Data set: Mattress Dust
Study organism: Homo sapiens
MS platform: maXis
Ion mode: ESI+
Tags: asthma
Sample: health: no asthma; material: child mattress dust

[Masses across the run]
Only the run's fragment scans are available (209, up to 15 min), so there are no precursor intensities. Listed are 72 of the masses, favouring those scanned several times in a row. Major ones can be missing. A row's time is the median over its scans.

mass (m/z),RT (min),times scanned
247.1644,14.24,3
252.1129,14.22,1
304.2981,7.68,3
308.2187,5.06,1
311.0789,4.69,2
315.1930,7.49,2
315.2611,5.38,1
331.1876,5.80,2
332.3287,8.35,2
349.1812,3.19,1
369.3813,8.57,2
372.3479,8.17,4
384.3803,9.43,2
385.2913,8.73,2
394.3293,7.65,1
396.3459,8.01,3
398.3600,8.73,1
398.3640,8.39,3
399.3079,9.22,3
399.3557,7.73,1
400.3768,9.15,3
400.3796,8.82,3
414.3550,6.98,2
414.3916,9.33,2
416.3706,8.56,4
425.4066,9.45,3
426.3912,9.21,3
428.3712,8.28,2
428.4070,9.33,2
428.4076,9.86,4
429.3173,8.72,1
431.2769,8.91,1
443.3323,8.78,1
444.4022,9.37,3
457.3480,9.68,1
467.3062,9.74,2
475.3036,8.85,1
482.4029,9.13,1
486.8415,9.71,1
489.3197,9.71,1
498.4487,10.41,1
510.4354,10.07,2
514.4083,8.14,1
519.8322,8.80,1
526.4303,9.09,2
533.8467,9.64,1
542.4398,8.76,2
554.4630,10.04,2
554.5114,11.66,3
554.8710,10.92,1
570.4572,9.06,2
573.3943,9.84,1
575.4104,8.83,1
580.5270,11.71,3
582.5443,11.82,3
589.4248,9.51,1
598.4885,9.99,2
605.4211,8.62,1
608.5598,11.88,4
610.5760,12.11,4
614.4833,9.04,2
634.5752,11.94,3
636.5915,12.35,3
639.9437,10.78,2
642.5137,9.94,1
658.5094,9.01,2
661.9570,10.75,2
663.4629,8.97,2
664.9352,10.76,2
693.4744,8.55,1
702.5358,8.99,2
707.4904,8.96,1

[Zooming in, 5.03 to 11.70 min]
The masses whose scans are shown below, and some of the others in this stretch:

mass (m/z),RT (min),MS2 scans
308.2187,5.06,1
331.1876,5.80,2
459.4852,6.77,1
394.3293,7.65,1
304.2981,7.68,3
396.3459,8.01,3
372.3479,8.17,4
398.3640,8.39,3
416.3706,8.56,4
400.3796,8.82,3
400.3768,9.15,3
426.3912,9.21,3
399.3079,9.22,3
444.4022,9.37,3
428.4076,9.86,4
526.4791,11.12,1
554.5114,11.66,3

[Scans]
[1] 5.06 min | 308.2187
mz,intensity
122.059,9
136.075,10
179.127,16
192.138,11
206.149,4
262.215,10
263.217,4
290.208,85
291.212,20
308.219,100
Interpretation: Losses from the precursor: H2O to 290.208, CH2O2 to 262.215. Tentative composition C18H30NO3+. This scan alone may not settle the call.

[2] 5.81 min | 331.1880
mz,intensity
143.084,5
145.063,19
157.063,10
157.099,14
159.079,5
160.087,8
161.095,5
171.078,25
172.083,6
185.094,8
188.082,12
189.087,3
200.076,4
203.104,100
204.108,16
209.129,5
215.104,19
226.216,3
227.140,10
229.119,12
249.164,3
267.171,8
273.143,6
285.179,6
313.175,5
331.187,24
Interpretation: Formula candidates: C15H27N2O6+, score 0.40; C18H28NaO4+, score 0.10.

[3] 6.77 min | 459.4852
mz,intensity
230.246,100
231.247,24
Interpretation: Tentative composition C28H63N2O2+. Confidence 0.71.

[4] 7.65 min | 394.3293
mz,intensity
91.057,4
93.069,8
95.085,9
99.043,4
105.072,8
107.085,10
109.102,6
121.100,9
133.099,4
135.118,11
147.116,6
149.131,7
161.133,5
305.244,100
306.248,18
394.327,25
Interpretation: Tentative composition C22H45NNaO3+. This ion alone may not settle the call. Confidence 0.52.

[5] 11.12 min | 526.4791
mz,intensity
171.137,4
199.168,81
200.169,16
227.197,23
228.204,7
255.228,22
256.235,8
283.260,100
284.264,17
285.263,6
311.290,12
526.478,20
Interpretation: Tentative composition C32H64NO4+. Confidence 0.79.

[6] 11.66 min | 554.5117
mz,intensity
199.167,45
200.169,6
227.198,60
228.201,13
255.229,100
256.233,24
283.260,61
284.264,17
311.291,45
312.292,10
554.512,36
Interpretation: Tentatively FAHFA 34:1, CCCCCCC=CCCCCCCCC(=O)OC(CCCCCCCCC)CCCCCCCC(=O)O or a related isomer (C34H64O4, [M+NH4]+). Confidence 0.58.

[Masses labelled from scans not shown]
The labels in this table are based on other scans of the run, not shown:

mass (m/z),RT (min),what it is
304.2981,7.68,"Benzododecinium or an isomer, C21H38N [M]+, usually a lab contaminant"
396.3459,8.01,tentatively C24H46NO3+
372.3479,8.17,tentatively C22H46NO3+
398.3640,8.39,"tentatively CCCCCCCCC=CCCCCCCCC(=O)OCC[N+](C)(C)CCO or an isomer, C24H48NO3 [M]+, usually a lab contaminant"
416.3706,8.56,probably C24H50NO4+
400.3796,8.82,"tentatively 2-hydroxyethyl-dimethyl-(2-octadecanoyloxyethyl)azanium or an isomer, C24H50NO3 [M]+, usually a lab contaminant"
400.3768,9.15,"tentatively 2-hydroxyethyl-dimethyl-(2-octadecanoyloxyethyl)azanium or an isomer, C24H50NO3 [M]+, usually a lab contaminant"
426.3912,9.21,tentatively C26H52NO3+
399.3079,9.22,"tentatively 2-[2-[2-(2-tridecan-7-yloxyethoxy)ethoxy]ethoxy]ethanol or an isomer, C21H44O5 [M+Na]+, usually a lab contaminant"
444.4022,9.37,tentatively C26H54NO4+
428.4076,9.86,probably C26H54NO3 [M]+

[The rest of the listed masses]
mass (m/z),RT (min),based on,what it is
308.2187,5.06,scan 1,tentatively C18H30NO3+
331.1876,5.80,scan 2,unassigned
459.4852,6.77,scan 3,tentatively C28H63N2O2+
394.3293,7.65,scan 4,tentatively C22H45NNaO3+
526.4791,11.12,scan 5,tentatively C32H64NO4+
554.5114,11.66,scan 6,"tentatively FAHFA 34:1 or an isomer, C34H64O4 [M+NH4]+"